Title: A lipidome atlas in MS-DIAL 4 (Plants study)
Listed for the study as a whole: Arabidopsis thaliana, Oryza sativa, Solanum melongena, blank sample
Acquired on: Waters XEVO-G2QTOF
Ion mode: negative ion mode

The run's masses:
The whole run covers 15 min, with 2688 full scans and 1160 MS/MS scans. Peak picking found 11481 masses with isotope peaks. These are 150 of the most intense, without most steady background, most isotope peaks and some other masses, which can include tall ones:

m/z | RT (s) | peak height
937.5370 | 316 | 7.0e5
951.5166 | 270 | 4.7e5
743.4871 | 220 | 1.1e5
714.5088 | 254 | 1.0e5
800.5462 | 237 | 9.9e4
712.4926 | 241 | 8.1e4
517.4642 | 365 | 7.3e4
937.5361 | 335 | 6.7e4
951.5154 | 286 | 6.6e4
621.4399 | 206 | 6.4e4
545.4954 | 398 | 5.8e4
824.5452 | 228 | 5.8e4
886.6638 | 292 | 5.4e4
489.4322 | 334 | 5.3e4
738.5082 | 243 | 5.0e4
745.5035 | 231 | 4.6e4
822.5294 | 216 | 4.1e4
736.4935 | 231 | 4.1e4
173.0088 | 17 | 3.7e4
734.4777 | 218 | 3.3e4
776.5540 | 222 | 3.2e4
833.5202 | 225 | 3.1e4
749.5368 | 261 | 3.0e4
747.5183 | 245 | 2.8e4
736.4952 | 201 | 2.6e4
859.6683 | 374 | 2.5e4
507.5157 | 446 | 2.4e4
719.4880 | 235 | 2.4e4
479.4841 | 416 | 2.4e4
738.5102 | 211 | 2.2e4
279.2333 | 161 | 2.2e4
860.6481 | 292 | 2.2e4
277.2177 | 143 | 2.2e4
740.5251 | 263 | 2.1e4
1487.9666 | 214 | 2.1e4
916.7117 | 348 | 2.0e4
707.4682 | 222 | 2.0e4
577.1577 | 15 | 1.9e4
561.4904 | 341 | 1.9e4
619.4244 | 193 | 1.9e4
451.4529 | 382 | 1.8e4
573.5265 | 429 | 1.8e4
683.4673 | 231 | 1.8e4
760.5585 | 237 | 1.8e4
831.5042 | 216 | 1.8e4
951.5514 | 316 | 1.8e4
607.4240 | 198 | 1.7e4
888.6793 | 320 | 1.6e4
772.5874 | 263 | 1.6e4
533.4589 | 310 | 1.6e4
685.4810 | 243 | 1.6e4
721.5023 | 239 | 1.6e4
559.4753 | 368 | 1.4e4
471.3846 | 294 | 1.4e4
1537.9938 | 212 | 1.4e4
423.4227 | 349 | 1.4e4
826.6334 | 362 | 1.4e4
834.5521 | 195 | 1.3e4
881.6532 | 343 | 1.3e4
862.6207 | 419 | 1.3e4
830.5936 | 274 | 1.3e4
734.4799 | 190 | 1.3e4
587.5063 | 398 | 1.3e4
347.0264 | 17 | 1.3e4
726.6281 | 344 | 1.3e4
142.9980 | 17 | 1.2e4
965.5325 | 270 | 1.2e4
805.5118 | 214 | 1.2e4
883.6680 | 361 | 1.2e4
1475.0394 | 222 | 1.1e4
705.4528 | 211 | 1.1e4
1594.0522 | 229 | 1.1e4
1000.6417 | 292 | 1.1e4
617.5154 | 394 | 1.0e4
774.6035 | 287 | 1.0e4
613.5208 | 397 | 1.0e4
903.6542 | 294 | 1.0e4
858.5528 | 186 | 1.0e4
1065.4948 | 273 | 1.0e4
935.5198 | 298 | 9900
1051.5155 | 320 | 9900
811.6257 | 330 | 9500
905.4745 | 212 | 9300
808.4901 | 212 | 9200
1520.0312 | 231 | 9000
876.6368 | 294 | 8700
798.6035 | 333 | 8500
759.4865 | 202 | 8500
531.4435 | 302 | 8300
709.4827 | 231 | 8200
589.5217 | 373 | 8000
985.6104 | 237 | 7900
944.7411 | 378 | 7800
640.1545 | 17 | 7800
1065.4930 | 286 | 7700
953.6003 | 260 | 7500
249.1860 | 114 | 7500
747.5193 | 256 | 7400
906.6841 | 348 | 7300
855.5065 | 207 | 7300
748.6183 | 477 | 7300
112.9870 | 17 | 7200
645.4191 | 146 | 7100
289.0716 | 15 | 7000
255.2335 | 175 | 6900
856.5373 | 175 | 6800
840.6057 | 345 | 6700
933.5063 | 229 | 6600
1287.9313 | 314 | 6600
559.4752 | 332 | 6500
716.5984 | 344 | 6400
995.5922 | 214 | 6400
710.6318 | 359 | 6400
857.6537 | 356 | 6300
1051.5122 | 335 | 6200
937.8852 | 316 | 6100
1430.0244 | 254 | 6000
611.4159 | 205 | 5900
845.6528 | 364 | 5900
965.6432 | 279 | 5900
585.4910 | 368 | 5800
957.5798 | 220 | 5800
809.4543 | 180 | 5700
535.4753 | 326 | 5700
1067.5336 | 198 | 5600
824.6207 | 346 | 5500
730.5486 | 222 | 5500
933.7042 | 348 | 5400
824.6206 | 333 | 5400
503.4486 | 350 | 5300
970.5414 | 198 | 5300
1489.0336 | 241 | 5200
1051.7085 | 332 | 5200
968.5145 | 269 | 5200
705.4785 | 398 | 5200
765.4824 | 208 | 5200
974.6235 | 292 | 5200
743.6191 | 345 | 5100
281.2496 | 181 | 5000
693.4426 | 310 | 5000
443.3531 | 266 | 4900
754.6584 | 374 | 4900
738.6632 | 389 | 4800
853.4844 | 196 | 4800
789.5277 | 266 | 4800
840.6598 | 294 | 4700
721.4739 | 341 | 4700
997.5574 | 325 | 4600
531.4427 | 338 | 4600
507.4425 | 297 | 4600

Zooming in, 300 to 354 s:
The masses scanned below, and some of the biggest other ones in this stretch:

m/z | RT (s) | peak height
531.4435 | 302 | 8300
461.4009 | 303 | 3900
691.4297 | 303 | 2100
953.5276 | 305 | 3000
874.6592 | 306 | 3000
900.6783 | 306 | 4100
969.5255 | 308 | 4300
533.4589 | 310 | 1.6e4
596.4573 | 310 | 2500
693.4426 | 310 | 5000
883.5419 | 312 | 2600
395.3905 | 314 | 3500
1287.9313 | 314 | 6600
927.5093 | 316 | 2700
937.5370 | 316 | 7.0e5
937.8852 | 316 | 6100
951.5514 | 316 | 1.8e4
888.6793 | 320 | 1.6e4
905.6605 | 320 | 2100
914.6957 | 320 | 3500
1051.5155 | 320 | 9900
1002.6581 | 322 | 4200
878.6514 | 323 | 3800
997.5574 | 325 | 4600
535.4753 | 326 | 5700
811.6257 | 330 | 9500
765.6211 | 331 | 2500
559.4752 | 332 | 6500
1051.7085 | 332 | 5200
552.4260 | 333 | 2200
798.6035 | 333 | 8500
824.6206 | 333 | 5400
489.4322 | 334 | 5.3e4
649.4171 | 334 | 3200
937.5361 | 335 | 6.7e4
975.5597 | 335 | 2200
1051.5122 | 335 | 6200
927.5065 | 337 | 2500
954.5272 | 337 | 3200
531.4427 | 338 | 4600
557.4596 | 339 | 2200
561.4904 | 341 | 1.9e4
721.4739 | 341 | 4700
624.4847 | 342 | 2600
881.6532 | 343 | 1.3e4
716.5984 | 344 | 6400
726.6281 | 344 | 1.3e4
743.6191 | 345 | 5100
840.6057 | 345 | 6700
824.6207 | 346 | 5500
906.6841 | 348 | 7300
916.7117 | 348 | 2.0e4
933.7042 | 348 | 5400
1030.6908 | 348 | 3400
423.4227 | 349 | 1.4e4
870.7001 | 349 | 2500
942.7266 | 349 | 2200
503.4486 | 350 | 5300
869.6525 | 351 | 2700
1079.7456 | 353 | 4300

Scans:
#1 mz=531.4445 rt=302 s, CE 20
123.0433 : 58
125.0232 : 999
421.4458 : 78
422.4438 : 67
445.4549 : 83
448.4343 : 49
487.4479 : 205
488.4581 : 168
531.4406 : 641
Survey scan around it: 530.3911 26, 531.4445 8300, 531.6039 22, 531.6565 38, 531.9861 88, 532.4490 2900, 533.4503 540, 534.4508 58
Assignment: Composition C34H59O4-; not identified further. A better scan would help confirm this.

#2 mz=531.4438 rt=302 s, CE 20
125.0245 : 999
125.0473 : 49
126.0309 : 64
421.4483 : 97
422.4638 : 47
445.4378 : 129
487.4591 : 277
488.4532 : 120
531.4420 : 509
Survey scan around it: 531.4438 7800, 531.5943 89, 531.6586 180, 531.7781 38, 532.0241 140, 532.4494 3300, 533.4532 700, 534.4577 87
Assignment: Likely formula C34H60O4 ([M-H]-, ion C34H59O4-). A better scan would help confirm this.
Ranked candidates for C34H60O4 [M-H]-:
  CCCCCCCCCCCCCCCCCCCCCCCCCCCC(=O)c1c(O)cc(O)cc1O (in silico): 11%
  CCCCCCCCCCCCCCCCCCCCCCCCCCCC(=O)Oc1cc(O)cc(O)c1 (in silico): 6%
  not listed: 83%

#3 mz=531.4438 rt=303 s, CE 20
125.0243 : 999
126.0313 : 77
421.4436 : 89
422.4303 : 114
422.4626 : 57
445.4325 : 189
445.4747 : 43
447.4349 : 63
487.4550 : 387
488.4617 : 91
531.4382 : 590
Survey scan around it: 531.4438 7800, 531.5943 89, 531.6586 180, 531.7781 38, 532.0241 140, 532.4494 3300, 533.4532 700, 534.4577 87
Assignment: Losses from the precursor: CO2 to 487.4550. Likely formula C34H60O4 ([M-H]-, ion C34H59O4-). A better scan would help confirm this.
Ranked candidates for C34H60O4 [M-H]-:
  CCCCCCCCCCCCCCCCCCCCCCCCCCCC(=O)c1c(O)cc(O)cc1O (in silico): 11%
  CCCCCCCCCCCCCCCCCCCCCCCCCCCC(=O)Oc1cc(O)cc(O)c1 (in silico): 6%
  not listed: 83%

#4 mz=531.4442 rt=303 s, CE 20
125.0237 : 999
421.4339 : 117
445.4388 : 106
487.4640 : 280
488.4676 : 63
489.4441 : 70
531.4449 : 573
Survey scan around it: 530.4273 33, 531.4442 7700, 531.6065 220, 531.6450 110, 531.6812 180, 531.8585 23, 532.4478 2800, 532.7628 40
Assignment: Likely formula C34H60O4 ([M-H]-, ion C34H59O4-). A better scan would help confirm this.
Ranked candidates for C34H60O4 [M-H]-:
  CCCCCCCCCCCCCCCCCCCCCCCCCCCC(=O)c1c(O)cc(O)cc1O (in silico): 11%
  CCCCCCCCCCCCCCCCCCCCCCCCCCCC(=O)Oc1cc(O)cc(O)c1 (in silico): 6%
  not listed: 83%

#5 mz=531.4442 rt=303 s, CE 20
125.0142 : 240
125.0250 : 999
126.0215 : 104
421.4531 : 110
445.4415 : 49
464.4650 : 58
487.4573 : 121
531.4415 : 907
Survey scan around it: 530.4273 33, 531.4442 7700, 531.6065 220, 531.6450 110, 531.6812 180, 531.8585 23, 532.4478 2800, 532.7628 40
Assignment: Likely formula C34H60O4 ([M-H]-, ion C34H59O4-). A better scan would help confirm this.
Ranked candidates for C34H60O4 [M-H]-:
  CCCCCCCCCCCCCCCCCCCCCCCCCCCC(=O)c1c(O)cc(O)cc1O (in silico): 11%
  CCCCCCCCCCCCCCCCCCCCCCCCCCCC(=O)Oc1cc(O)cc(O)c1 (in silico): 6%
  not listed: 83%

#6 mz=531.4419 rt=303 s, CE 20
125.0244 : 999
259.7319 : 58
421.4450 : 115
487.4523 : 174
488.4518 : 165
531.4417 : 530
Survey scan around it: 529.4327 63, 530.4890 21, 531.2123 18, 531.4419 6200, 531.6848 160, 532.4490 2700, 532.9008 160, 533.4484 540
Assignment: Losses from the precursor: CO2 to 487.4523. Likely formula C34H60O4 ([M-H]-, ion C34H59O4-). A better scan would help confirm this.
Ranked candidates for C34H60O4 [M-H]-:
  CCCCCCCCCCCCCCCCCCCCCCCCCCCC(=O)c1c(O)cc(O)cc1O (in silico): 11%
  CCCCCCCCCCCCCCCCCCCCCCCCCCCC(=O)Oc1cc(O)cc(O)c1 (in silico): 6%
  not listed: 83%

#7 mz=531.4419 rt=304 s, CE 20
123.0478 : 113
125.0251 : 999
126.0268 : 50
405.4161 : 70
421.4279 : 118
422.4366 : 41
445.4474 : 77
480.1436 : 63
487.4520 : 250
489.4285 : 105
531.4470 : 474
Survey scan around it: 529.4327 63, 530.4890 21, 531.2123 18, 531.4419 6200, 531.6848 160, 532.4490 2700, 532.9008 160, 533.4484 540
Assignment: Losses from the precursor: C2H2O to 489.4285, CO2 to 487.4520. Tentative composition C34H59O4-. A better scan would help confirm this.

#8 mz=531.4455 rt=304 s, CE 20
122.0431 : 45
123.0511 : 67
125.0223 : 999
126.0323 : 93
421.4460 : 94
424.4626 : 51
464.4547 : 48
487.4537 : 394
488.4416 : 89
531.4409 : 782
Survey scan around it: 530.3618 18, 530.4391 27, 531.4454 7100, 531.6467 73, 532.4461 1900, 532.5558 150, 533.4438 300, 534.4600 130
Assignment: Losses from the precursor: CO2 to 487.4537. Composition C34H59O4-; not identified further. A better scan would help confirm this.

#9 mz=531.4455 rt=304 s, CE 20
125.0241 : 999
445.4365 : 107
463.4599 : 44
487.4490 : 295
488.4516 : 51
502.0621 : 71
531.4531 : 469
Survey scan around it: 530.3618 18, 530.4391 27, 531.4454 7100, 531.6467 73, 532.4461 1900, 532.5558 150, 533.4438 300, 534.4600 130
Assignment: Likely formula C34H60O4 ([M-H]-, ion C34H59O4-). A better scan would help confirm this.
Ranked candidates for C34H60O4 [M-H]-:
  CCCCCCCCCCCCCCCCCCCCCCCCCCCC(=O)c1c(O)cc(O)cc1O (in silico): 11%
  CCCCCCCCCCCCCCCCCCCCCCCCCCCC(=O)Oc1cc(O)cc(O)c1 (in silico): 6%
  not listed: 83%

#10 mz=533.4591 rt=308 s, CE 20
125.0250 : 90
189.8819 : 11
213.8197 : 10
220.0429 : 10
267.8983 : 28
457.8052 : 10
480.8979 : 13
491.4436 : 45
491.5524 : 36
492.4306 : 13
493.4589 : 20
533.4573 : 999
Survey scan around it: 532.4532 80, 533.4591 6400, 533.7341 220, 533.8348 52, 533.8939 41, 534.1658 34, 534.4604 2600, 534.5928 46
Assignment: Tentative composition C34H61O4-. A better scan would help confirm this.

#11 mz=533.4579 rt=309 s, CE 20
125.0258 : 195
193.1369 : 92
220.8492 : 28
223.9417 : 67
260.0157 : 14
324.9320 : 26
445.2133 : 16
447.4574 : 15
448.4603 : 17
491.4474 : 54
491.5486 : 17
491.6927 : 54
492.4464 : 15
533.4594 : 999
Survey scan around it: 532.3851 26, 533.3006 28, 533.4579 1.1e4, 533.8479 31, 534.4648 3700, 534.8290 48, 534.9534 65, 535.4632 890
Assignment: Losses from the precursor: C2H2O to 491.4474. Tentative composition C34H61O4-. A better scan would help confirm this.

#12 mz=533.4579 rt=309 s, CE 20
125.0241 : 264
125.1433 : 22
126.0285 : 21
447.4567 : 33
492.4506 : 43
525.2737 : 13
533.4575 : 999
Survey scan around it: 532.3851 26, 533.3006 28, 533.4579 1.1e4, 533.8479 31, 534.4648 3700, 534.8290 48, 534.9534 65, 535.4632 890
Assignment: Losses from the precursor: C3H2O3 to 447.4567. Likely formula C34H62O4 ([M-H]-, ion C34H61O4-). A better scan would help confirm this.

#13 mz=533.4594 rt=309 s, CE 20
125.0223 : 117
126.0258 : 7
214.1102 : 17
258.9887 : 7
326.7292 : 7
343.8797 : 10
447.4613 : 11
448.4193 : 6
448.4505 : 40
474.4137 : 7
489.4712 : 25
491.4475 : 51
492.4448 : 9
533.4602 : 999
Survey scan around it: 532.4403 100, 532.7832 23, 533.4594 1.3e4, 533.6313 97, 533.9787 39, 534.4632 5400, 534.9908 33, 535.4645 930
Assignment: Losses from the precursor: C2H2O to 491.4475, CO2 to 489.4712. No confident formula. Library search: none.

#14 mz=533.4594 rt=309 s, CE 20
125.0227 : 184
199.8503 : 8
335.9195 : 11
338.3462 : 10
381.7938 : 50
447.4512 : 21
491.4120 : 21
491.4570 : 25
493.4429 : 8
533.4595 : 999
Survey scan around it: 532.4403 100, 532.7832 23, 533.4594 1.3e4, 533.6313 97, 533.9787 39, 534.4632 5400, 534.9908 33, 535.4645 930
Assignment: Losses from the precursor: C3H6 to 491.4120. Tentative composition C34H61O4-. A better scan would help confirm this.

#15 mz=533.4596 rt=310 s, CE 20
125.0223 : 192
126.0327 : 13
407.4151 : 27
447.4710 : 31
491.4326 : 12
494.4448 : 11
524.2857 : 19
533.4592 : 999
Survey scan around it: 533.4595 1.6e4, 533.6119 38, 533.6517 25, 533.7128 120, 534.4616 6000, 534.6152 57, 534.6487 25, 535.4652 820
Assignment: Tentative composition C34H61O4-. A better scan would help confirm this.

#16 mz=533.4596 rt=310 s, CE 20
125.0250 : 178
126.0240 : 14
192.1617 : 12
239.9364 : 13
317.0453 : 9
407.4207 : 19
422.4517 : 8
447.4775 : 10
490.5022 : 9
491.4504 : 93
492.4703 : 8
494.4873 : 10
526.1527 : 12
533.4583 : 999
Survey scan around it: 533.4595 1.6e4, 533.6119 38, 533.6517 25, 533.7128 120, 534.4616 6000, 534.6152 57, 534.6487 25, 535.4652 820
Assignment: Losses from the precursor: C2H2O to 491.4504. Likely formula C34H62O4 ([M-H]-, ion C34H61O4-). A better scan would help confirm this.

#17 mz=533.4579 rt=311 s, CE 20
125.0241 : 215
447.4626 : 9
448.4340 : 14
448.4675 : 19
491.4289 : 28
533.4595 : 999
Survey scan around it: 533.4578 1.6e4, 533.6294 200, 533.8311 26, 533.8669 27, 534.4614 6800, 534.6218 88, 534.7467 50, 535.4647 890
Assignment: Likely formula C34H62O4 ([M-H]-, ion C34H61O4-). A better scan would help confirm this.

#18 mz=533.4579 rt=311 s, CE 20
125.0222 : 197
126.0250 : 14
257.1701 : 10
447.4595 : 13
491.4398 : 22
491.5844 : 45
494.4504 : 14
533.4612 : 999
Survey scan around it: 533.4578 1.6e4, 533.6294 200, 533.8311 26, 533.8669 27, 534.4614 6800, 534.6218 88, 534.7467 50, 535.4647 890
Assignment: Tentative composition C34H61O4-. A better scan would help confirm this.

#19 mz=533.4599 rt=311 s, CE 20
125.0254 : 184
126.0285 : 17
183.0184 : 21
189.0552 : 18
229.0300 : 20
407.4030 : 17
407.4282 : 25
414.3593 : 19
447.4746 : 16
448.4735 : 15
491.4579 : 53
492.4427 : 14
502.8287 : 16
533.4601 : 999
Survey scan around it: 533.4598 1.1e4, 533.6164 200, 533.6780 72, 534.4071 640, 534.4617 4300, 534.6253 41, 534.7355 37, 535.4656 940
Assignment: Likely formula C34H62O4 ([M-H]-, ion C34H61O4-). A better scan would help confirm this.

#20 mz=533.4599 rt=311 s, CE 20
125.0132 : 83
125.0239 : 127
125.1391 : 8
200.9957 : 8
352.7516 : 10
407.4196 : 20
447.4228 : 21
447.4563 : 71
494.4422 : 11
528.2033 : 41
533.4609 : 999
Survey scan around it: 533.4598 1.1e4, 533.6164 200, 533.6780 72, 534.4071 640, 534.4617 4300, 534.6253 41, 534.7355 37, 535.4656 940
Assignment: Likely formula C34H62O4 ([M-H]-, ion C34H61O4-). A better scan would help confirm this.

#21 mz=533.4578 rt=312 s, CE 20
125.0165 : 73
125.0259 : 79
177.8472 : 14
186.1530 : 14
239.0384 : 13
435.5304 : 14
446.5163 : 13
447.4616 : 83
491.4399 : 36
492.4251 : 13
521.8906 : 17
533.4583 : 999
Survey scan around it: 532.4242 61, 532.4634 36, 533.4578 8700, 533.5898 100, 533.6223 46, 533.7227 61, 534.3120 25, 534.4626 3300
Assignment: Tentative composition C34H61O4-. A better scan would help confirm this.

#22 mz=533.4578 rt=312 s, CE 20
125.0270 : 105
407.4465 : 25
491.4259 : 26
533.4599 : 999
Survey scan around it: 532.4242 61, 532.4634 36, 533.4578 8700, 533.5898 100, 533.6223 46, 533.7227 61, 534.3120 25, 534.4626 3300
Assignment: Tentative composition C34H61O4-. A better scan would help confirm this.

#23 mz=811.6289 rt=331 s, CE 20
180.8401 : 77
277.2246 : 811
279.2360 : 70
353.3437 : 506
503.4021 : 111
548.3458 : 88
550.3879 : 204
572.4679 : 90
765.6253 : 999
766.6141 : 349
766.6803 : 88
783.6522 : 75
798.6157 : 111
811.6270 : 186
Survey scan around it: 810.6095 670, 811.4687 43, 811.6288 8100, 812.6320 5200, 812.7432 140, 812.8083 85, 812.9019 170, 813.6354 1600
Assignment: Losses from the precursor: CH2O2 to 765.6253. No confident formula. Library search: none.

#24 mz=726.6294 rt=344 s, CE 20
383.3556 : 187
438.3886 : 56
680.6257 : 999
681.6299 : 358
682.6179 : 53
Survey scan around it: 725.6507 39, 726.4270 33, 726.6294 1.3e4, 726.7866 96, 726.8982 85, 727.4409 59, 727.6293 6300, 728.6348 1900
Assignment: Losses from the precursor: CH2O2 to 680.6257. Composition C43H84NO7-; not identified further. A better scan would help confirm this.

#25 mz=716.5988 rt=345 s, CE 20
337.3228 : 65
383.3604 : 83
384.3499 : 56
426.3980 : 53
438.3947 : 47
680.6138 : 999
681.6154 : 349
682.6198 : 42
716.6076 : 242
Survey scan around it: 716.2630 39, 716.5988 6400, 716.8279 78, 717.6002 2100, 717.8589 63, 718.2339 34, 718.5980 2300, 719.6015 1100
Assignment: Composition C42H83ClNO5-; not identified further. Another ion of the same compound would help confirm this.

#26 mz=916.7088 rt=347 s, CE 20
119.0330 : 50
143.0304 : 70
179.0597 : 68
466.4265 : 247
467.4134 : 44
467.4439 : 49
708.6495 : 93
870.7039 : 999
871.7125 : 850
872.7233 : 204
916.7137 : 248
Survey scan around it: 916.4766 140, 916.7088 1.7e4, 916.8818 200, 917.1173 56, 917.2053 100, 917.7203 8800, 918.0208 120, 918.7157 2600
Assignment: Composition C51H98NO12-; not identified further.

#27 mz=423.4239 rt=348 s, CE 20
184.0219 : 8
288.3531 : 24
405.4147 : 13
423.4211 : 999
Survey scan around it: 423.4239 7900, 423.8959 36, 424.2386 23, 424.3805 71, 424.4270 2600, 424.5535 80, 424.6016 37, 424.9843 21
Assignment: Losses from the precursor: H2O to 405.4147. Tentative composition C28H55O2-. A better scan would help confirm this.

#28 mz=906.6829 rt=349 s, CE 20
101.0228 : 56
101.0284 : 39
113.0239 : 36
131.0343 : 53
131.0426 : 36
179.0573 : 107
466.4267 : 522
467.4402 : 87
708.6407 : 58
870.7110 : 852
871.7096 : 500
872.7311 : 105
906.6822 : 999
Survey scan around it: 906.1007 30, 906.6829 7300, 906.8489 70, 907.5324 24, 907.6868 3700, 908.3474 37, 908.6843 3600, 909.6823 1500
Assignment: Comes out with scan 26, and the two masses fit one molecule, C50H97NO10, as [M+HCOO]- there and [M+Cl]- here. So this ion is probably C50H97ClNO10-.

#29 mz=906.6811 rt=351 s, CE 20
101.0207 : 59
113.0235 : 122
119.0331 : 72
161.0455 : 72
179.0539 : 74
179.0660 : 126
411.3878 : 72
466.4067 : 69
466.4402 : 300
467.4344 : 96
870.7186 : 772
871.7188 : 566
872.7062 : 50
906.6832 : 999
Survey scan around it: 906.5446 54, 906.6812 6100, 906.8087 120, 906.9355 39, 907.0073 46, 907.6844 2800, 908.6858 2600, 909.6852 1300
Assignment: Appears at about the same time as scan 26, and together they fit one molecule, C50H97NO10, as [M+HCOO]- there and [M+Cl]- here. So this ion is probably C50H97ClNO10-.

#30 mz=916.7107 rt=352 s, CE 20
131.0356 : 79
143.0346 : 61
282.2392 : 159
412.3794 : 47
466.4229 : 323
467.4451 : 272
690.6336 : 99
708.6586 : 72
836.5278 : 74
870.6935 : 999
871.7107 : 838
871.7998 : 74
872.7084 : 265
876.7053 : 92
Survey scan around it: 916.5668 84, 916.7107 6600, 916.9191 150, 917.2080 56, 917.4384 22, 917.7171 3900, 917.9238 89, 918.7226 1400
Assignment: Peaks explained: 467.4451 C30H59O3-, 412.3794 C25H50NO3-, 143.0346 C6H7O4-, 131.0356 C5H7O4-. Composition C51H98NO12-; not identified further.

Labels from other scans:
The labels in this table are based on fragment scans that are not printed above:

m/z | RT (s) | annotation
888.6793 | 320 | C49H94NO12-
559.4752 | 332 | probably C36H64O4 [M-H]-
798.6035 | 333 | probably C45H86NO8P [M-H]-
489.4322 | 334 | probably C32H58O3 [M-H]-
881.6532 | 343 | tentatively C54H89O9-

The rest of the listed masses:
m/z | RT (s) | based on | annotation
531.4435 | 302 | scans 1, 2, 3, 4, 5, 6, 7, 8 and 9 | probably C34H60O4 [M-H]-
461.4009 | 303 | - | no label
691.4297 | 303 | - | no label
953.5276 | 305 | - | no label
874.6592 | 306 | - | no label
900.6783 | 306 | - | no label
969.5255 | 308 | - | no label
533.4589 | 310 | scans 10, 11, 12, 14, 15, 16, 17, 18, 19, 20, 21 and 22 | probably C34H62O4 [M-H]-
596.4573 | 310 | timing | probably [M+NO3]- of the molecule that gives 533.4589 (C34H62O4)
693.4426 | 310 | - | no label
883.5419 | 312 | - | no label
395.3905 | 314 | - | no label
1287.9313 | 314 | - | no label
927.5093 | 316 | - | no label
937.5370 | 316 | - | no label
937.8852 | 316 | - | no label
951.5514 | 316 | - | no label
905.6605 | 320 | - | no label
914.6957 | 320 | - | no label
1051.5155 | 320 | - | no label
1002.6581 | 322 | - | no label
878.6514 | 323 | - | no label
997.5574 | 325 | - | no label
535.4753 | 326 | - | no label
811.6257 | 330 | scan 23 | no label
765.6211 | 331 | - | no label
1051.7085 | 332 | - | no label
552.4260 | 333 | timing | probably [M+NO3]- of the molecule that gives 489.4322 (C32H58O3)
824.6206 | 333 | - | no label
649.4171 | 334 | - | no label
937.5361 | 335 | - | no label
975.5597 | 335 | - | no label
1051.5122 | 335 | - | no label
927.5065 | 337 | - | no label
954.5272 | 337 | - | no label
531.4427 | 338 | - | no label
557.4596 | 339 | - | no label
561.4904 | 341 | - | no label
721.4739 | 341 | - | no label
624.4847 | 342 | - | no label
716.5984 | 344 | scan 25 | probably C42H83ClNO5-
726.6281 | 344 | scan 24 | probably C43H84NO7-
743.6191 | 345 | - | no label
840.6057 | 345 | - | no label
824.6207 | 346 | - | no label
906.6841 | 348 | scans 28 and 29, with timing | probably [M+Cl]- of the molecule that gives 916.7117 (C50H97NO10)
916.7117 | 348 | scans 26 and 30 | C51H98NO12-, which with 870.7001, 906.6841 and 933.7042 fits [M+HCOO]- of C50H97NO10
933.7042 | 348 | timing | probably [M+NO3]- of the molecule that gives 916.7117 (C50H97NO10)
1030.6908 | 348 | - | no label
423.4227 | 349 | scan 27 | tentatively C28H55O2-
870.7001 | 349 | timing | probably [M-H]- of the molecule that gives 916.7117 (C50H97NO10)
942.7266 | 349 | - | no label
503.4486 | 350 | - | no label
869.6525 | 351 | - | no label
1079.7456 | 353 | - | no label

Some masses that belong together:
- At 310 s, 2 masses probably come from one molecule, C34H62O4: 533.4589 [M-H]- and 596.4573 [M+NO3]-.
- At 334 s, 2 masses probably come from one molecule, C32H58O3: 489.4322 [M-H]- and 552.4260 [M+NO3]-.
- At 348 s, 4 masses probably come from one molecule, C50H97NO10: 916.7117 [M+HCOO]-, 870.7001 [M-H]-, 906.6841 [M+Cl]- and 933.7042 [M+NO3]-.